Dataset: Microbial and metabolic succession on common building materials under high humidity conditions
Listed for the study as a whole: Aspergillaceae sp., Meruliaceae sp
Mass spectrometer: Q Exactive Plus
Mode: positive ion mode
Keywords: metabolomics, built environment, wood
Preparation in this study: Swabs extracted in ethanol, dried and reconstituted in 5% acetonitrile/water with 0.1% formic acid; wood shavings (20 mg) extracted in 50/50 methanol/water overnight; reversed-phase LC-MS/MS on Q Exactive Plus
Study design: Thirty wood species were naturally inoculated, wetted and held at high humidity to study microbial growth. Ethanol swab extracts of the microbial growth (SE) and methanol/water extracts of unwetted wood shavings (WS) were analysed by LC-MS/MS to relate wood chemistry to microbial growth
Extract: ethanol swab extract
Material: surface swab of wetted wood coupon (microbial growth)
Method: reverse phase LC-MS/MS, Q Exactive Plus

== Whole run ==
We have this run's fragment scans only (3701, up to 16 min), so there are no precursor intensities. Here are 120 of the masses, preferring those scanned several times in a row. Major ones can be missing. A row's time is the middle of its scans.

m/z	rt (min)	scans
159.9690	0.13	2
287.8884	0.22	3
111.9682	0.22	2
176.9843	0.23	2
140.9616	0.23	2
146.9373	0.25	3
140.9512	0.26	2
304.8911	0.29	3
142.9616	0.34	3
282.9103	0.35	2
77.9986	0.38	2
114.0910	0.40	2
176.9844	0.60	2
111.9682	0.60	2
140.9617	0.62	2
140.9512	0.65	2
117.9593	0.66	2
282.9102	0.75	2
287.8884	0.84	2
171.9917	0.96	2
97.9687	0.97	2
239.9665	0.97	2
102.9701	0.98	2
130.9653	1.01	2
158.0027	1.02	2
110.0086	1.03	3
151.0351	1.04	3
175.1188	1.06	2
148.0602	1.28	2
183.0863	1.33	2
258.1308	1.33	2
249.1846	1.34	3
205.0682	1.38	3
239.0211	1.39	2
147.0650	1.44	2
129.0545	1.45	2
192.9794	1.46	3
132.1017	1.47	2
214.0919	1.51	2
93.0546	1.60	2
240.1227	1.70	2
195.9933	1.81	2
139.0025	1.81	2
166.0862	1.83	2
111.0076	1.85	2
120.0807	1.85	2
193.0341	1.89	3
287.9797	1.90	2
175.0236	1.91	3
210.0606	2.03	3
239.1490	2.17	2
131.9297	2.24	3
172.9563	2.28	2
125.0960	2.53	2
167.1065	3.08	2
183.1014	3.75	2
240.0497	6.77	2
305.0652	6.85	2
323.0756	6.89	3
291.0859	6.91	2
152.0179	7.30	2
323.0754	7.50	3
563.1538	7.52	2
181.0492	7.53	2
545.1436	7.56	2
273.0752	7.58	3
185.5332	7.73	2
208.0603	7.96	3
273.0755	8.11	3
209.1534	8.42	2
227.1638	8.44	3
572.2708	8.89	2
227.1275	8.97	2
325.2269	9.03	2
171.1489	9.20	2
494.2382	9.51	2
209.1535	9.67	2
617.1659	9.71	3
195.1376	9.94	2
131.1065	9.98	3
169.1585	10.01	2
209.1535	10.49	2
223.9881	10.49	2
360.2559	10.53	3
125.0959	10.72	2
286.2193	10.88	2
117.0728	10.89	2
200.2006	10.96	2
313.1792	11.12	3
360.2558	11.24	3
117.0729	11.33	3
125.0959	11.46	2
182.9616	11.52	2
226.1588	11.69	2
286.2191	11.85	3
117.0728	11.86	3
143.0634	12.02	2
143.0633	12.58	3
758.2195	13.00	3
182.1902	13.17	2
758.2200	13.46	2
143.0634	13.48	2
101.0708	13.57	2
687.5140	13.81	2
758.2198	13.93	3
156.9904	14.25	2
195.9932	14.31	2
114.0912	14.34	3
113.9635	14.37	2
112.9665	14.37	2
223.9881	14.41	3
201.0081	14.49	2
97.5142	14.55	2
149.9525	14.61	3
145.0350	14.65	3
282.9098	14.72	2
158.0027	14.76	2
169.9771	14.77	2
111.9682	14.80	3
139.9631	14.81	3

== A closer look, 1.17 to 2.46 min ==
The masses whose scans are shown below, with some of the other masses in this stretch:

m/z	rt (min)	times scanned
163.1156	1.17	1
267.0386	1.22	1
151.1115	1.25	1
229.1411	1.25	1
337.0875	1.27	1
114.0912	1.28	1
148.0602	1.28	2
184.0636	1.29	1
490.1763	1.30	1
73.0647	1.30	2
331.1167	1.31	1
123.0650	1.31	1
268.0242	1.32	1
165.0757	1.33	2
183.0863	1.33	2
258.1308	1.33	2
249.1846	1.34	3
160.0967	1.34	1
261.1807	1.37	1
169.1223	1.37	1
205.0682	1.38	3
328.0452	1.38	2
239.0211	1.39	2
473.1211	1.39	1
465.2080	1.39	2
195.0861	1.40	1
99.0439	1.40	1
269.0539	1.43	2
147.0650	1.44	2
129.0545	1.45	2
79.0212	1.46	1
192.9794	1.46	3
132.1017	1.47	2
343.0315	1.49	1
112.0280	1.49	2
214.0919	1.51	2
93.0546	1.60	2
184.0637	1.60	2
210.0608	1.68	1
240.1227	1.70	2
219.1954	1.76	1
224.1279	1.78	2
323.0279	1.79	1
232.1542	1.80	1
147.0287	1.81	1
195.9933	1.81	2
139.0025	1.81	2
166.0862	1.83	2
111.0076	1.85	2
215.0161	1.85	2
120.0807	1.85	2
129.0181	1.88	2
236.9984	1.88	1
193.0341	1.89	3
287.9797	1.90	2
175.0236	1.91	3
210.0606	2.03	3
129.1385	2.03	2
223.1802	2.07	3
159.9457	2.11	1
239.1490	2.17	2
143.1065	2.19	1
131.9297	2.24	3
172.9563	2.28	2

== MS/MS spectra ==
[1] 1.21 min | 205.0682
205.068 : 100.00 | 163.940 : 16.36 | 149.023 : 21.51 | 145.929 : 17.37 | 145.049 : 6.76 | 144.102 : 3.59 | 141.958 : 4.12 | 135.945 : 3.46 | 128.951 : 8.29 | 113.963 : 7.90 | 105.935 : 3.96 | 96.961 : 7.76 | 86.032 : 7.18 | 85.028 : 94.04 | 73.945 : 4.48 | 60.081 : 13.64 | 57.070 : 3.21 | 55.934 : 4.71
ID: Likely Mannitol, OCC(O)C(O)C(O)C(O)CO or a close isomer (C6H14O6, [M+Na]+). Confidence 0.76.
Structure candidates for C6H14O6 [M+Na]+, most likely first: Mannitol, OCC(O)C(O)C(O)C(O)CO (0.49); 2-(hydroxymethyl)pentane-1,2,3,4,5-pentol, OCC(O)C(O)C(O)(CO)CO (0.04); 1,2,3-tris(methylperoxy)propane, COOCC(COOC)OOC (0.03); not listed (0.44)
Peaks: 205.068: C6H14NaO6+ (precursor); 145.049: C6H9O4+; 85.028: C4H5O2+

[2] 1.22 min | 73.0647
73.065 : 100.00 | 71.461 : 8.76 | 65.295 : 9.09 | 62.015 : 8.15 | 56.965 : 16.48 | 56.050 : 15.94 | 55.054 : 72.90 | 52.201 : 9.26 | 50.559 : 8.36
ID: Ion formula C4H9O+; adduct and structure open. This scan alone may not settle the call.

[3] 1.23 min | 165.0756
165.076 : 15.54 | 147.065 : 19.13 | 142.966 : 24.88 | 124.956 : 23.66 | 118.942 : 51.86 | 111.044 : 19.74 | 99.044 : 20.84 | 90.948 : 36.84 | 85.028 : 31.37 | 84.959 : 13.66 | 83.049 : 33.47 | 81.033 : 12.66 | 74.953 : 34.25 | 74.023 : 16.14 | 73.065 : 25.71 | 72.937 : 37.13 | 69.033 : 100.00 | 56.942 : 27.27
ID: C6H13O5+; most likely C6H12O5 as [M+H]+. No structure assigned. Much of the strong signal is not assigned to this ion.

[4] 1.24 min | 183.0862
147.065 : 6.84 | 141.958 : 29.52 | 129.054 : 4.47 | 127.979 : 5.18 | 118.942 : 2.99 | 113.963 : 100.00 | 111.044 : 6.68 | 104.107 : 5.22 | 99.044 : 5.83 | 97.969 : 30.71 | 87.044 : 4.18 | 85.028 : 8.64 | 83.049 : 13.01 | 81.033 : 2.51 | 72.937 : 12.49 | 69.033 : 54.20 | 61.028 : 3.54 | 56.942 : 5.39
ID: Elutes with scan 1, and together they fit one molecule, C6H14O6, as [M+Na]+ there and [M+H]+ here. The ion is then C6H15O6+.

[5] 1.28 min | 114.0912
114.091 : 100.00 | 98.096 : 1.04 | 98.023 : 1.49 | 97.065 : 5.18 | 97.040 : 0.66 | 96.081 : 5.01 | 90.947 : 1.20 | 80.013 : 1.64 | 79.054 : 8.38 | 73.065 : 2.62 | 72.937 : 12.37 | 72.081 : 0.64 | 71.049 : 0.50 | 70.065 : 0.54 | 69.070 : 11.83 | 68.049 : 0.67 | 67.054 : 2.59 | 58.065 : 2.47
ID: C6H12NO+; most likely C6H11NO as [M+H]+. No structure assigned. Confidence 0.77.
Structure candidates for C6H11NO [M+H]+, most likely first: Caprolactam, OC1=NCCCCC1 (0.14); oxepan-2-imine, N=C1CCCCCO1 (0.05); not listed (0.81)
Peaks: 114.091: C6H12NO+ (precursor); 97.065: C6H9O+ (NH3 lost); 96.081: C6H10N+ (H2O lost); 79.054: C6H7+ (H2O + NH3 lost); 73.065: C4H9O+ (C2H3N lost); 72.081: C4H10N+ (C2H2O lost); 71.049: C4H7O+ (C2H5N lost); 70.065: C4H8N+ (C2H4O lost); 69.070: C5H9+ (CH3NO lost); 68.049: C4H6N+ (C2H6O lost); 67.054: C5H7+ (CH5NO lost); 58.065: C3H8N+ (C3H4O lost)

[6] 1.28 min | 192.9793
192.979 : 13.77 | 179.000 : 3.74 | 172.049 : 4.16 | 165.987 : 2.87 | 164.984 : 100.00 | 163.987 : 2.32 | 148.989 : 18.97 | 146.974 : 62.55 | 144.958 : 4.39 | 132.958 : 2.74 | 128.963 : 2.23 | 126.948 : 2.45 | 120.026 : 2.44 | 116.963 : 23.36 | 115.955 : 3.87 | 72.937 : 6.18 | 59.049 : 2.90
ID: Reads as inorganic or metal-containing ion. Confidence 0.80.

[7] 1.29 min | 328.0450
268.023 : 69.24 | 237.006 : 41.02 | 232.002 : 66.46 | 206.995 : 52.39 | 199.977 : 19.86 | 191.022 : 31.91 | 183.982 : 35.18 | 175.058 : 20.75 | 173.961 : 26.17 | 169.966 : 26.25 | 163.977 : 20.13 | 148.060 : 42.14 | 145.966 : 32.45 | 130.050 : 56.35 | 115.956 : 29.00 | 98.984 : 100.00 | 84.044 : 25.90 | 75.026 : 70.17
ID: Mass differences fit C2H4O2 to 268.023. Low-mass fragments fit 148.060 C5H10NO4+, 130.050 C5H8NO3+, 84.044 C4H6NO+. No confident formula. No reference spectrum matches.

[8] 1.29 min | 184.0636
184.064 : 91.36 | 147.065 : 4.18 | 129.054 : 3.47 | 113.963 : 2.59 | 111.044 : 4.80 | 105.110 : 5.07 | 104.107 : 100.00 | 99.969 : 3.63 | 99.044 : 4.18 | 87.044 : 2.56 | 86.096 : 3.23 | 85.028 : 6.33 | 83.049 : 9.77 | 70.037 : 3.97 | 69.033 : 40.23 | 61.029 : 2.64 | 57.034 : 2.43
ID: Ion formula probably C5H14NO4S+. Confidence 0.83. Class: Organic sulfuric acids and derivatives.
Peaks: 184.064: C5H14NO4S+ (precursor); 104.107: C5H14NO+ (SO3 lost); 99.044: C5H7O2+; 85.028: C4H5O2+; 83.049: C5H7O+; 69.033: C4H5O+

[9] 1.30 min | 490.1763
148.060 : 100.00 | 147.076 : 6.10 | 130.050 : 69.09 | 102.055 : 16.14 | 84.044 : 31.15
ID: Probably not a sample metabolite as such: magnesium adduct ion, MgC17H30N4O11+. Confidence 0.56.

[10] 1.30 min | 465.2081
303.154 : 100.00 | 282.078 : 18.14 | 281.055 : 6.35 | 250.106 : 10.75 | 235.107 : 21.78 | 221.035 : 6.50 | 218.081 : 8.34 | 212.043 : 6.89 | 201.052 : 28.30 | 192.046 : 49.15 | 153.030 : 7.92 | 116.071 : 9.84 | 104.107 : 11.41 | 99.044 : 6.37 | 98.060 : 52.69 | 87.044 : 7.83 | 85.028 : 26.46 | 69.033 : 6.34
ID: C19H33N2O11+; most likely C19H32N2O11 as [M+H]+. No structure assigned. This scan alone may not settle the call. Confidence 0.79.
Structure candidates for C19H32N2O11 [M+H]+, most likely first: COC1=C(NC(CCC(N)=O)COC2OC(CO)C(O)C(O)C2O)CC(O)(CO)CC1=O (0.31); COC1=C(NC(CCC(N)=O)COC2C(CO)OC(O)C(O)C2O)CC(O)(CO)CC1=O (0.14); COC1=C(NC(CO)CCC(N)=O)CC(CO)(OC2C(CO)OC(O)C(O)C2O)CC1=O (0.03); not listed (0.52)
Peaks: 303.154: C13H23N2O6+; 250.106: C13H16NO4+; 235.107: C12H15N2O3+; 218.081: C12H12NO3+; 116.071: C5H10NO2+; 104.107: C5H14NO+; 99.044: C5H7O2+; 98.060: C5H8NO+; 87.044: C4H7O2+; 85.028: C4H5O2+; 69.033: C4H5O+

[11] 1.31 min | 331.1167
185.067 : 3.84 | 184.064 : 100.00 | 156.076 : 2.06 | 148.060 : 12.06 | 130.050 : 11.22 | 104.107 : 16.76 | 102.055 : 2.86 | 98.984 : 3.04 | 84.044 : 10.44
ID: Low-mass fragments fit 148.060 C5H10NO4+, 130.050 C5H8NO3+, 104.107 C5H14NO+, 84.044 C4H6NO+. Candidate ion formulas, none certain: C13H20ClN4O4+, score 0.11. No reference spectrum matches.

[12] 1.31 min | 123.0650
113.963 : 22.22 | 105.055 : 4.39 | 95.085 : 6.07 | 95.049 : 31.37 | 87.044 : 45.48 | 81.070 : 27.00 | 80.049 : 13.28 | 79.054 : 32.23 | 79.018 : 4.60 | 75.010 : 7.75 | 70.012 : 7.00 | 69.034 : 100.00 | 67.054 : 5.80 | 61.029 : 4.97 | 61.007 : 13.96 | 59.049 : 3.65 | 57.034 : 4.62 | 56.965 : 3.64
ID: Mass differences fit 2 H2O to 87.044, 3 H2O to 69.034. Low-mass fragments fit 80.049 C5H6N+. No confident formula. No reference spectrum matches.

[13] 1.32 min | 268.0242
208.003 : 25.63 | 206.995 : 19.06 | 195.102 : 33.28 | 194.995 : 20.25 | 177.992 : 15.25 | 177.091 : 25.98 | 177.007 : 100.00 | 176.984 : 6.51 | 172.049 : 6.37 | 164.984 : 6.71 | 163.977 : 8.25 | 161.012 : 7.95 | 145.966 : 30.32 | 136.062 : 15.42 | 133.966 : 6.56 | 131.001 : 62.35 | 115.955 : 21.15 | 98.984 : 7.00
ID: Mass differences fit C2H4O2 to 208.003. Low-mass fragments fit 136.062 C5H6N5+. No confident formula. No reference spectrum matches.

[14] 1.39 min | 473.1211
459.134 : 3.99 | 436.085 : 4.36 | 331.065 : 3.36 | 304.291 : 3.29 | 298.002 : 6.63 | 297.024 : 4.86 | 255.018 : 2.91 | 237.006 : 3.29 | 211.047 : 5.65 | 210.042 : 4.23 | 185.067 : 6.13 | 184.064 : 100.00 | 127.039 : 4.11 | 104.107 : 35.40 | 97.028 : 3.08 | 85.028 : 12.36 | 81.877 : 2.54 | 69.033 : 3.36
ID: Low-mass fragments fit 104.107 C5H14NO+, 85.028 C4H5O2+. Candidate ion formulas, none certain: C14H27N4O10P2+, score 0.10. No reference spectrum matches.

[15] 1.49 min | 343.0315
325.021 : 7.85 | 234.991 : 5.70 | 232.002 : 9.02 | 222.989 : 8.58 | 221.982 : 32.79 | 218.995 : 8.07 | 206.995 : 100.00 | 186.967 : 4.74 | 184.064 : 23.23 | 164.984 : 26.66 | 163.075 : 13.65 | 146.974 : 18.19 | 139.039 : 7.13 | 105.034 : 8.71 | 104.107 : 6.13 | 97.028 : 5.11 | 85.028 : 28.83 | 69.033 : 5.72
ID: Low-mass fragments fit 139.039 C7H7O3+, 104.107 C5H14NO+, 97.028 C5H5O2+, 85.028 C4H5O2+, 69.033 C4H5O+. No confident formula. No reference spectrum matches.

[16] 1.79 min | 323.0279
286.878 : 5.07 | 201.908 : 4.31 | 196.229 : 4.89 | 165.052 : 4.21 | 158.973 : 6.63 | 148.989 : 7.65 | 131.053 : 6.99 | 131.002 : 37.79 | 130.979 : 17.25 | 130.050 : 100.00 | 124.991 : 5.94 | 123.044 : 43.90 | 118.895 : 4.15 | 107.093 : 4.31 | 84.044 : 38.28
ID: Low-mass fragments fit 130.050 C5H8NO3+, 84.044 C4H6NO+. No confident formula. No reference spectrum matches.

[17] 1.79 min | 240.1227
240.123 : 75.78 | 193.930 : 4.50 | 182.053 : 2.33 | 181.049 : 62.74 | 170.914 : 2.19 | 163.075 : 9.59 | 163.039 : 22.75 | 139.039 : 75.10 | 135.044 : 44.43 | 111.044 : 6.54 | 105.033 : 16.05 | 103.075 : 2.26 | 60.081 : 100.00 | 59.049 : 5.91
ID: Ion formula C12H18NO4+; adduct and structure open. Confidence 1.00. Class: Carboxylic acids and derivatives.
Structure candidates for C12H17NO4 [M]+, most likely first: 3-(3,4-dihydroxyphenyl)-2-(trimethylazaniumyl)propanoate, C[N+](C)(C)C(Cc1ccc(O)c(O)c1)C(=O)[O-] (0.40); not listed (0.60)
Peaks: 240.123: C12H18NO4+ (precursor); 181.049: C9H9O4+ (C3H9N lost); 163.075: C10H11O2+ (C2H7NO2 lost); 163.039: C9H7O3+; 139.039: C7H7O3+; 135.044: C8H7O2+; 111.044: C6H7O2+; 105.033: C7H5O+; 60.081: C3H10N+; 59.049: C3H7O+

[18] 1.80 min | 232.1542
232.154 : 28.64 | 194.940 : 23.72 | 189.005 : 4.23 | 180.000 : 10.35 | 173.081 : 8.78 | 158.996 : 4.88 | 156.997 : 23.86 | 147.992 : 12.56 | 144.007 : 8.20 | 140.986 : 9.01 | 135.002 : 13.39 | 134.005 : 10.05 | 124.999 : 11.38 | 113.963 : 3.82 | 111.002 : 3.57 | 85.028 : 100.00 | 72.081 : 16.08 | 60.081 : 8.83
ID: Level 3: CAR 4:0 | C11H21NO4 | [M+H]+. Branching and the place of the chain on the backbone are not determined.
Peaks: 232.154: C11H22NO4+ (precursor); 173.081: C8H13O4+ (C3H9N lost); 85.028: C4H5O2+; 72.081: C4H10N+; 60.081: C3H10N+

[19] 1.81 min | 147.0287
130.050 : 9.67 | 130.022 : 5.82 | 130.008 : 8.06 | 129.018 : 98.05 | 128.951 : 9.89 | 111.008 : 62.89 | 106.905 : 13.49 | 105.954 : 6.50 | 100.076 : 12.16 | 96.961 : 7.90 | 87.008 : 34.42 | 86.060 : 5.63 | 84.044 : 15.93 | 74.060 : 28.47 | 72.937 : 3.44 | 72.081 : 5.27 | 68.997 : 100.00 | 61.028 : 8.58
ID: Ion formula C5H7O5+; adduct and structure open. Possibly formed in the source. Confidence 0.94.
Peaks: 129.018: C5H5O4+ (H2O lost); 111.008: C5H3O3+ (2 H2O lost); 87.008: C3H3O3+ (C2H4O2 lost); 68.997: C3HO2+ (C2H6O3 lost); 61.028: C2H5O2+ (C3H2O3 lost)

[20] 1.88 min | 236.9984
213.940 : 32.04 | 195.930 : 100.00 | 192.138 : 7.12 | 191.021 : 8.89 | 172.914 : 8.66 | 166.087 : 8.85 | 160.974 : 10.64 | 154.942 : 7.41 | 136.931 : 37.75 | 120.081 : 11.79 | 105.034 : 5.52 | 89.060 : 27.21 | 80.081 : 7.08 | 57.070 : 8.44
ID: Reads as inorganic or metal-containing ion. Confidence 0.80.

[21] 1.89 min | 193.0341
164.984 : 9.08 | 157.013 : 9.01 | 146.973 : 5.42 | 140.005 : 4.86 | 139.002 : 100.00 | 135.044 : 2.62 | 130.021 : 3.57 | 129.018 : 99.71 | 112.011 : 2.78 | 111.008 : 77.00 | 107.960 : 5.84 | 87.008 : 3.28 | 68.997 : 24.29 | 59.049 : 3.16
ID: Neutral formula C6H8O7 ([M+H]+); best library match Citric acid, SMILES O=C(O)CC(O)(CC(=O)O)C(=O)O. Class: Carboxylic acids and derivatives.
Peaks: 157.013: C6H5O5+ (2 H2O lost); 129.018: C5H5O4+ (CH2O2 + H2O lost); 111.008: C5H3O3+; 87.008: C3H3O3+; 68.997: C3HO2+

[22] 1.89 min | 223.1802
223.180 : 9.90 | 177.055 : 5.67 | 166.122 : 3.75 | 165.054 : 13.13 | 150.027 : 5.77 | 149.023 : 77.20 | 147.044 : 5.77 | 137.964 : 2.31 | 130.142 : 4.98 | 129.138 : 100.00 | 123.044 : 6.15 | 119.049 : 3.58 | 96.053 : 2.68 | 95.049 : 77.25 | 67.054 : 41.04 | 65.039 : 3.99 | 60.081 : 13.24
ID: C13H23N2O+; most likely C13H22N2O as [M+H]+. No structure assigned. Confidence 0.98.
Structure candidates for C13H22N2O [M+H]+, most likely first: Nigragillin, CC=CC=CC(=O)N1CC(C)N(C)CC1C (0.28); 1-(2,4,6-trimethylpiperazin-1-yl)hexa-2,4-dien-1-one, CC=CC=CC(=O)N1C(C)CN(C)CC1C (0.10); not listed (0.62)
Peaks: 223.180: C13H23N2O+ (precursor); 129.138: C7H17N2+ (C6H6O lost); 95.049: C6H7O+; 67.054: C5H7+; 60.081: C3H10N+

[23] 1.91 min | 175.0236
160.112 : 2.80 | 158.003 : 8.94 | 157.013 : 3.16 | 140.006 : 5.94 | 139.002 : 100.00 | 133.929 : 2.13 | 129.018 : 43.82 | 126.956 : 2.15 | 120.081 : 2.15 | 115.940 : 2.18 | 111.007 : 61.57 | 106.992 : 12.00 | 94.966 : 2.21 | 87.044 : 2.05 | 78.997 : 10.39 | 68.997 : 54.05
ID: Comes out with scan 21, and the two masses fit one molecule, C6H8O7, as [M+H]+ there and [M+H-H2O]+ here. The ion is then C6H7O6+.
Peaks: 129.018: C5H5O4+ (CH2O2 lost); 111.007: C5H3O3+ (CH2O2 + H2O lost); 68.997: C3HO2+

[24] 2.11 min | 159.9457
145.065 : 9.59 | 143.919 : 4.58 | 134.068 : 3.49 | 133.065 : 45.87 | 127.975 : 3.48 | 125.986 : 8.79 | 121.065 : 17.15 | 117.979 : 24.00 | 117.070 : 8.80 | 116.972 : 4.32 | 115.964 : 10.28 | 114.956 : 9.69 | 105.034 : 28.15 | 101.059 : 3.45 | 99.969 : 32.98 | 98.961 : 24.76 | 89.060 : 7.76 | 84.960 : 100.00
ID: Reads as inorganic or metal-containing ion. This scan alone may not settle the call. Confidence 0.78.

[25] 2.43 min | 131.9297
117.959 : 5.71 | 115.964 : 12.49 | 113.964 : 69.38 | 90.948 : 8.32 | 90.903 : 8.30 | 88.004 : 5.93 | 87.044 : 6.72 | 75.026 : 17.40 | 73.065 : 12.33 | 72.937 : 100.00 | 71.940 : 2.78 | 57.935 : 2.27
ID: Reads as inorganic or metal-containing ion. Confidence 0.80.

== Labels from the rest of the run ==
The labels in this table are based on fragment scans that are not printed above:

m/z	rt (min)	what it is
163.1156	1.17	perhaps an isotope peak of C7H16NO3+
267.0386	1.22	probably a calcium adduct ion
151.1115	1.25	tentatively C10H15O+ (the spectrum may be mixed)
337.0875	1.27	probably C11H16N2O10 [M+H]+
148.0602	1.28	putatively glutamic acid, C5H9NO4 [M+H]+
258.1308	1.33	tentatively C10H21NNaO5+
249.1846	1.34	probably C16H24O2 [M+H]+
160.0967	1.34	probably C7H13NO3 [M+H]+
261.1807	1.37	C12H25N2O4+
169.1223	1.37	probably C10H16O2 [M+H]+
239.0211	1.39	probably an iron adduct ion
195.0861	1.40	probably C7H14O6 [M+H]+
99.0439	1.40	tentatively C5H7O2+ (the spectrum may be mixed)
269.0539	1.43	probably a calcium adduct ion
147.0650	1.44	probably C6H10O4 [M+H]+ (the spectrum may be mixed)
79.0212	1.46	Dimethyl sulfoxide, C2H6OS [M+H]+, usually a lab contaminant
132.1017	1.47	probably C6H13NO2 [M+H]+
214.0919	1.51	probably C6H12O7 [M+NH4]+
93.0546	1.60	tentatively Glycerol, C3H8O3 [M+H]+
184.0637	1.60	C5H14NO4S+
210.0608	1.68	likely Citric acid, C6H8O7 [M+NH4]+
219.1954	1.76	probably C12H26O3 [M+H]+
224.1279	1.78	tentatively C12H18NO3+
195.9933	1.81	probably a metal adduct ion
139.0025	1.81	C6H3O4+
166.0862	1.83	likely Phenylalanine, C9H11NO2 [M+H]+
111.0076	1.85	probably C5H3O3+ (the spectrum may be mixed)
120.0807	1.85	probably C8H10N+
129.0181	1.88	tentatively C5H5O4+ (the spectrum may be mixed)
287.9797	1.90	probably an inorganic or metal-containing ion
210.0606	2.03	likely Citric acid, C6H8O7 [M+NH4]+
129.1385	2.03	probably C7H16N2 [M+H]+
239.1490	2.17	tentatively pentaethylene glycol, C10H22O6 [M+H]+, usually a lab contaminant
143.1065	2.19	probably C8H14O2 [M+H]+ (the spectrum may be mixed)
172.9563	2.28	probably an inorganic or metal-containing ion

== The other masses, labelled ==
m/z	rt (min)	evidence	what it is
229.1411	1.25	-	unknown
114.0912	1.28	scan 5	probably C6H11NO [M+H]+
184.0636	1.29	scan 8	tentatively C5H14NO4S+
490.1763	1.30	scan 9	probably a magnesium adduct ion
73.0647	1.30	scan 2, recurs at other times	probably C4H9O+ (perhaps background, or a peak's tail)
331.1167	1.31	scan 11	unknown
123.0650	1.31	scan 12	unknown
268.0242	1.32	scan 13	unknown
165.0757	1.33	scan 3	probably C6H12O5 [M+H]+ (the spectrum may be mixed)
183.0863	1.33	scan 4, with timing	probably [M+H]+ of the molecule that gives 205.0682 (likely Mannitol or an isomer)
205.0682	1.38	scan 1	likely Mannitol or an isomer, C6H14O6 [M+Na]+
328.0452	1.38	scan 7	unknown
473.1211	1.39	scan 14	unknown
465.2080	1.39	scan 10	probably C19H32N2O11 [M+H]+
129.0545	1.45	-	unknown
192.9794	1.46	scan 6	probably an inorganic or metal-containing ion
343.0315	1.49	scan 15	unknown
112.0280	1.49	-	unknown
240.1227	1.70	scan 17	C12H18NO4+
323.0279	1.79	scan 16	unknown
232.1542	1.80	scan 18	CAR 4:0, C11H21NO4 [M+H]+
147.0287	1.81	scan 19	probably C5H7O5+
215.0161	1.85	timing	probably [M+Na]+ of the molecule that gives 193.0341 (putatively Citric acid)
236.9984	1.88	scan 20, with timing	probably [M+2Na-H]+ of the molecule that gives 193.0341 (putatively Citric acid)
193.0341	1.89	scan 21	putatively Citric acid, C6H8O7 [M+H]+
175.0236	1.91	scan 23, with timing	probably [M+H-H2O]+ of the molecule that gives 193.0341 (putatively Citric acid)
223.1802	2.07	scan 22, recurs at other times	probably C13H22N2O [M+H]+ (perhaps background, or a peak's tail)
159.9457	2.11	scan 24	probably an inorganic or metal-containing ion
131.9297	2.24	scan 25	probably an inorganic or metal-containing ion

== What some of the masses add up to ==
- At 1.38 min, 2 masses probably come from one molecule, likely Mannitol or an isomer (C6H14O6): 205.0682 [M+Na]+ and 183.0863 [M+H]+.
- At 1.89 min, 4 masses probably come from one molecule, putatively Citric acid (C6H8O7): 193.0341 [M+H]+, 215.0161 [M+Na]+, 175.0236 [M+H-H2O]+ and 236.9984 [M+2Na-H]+.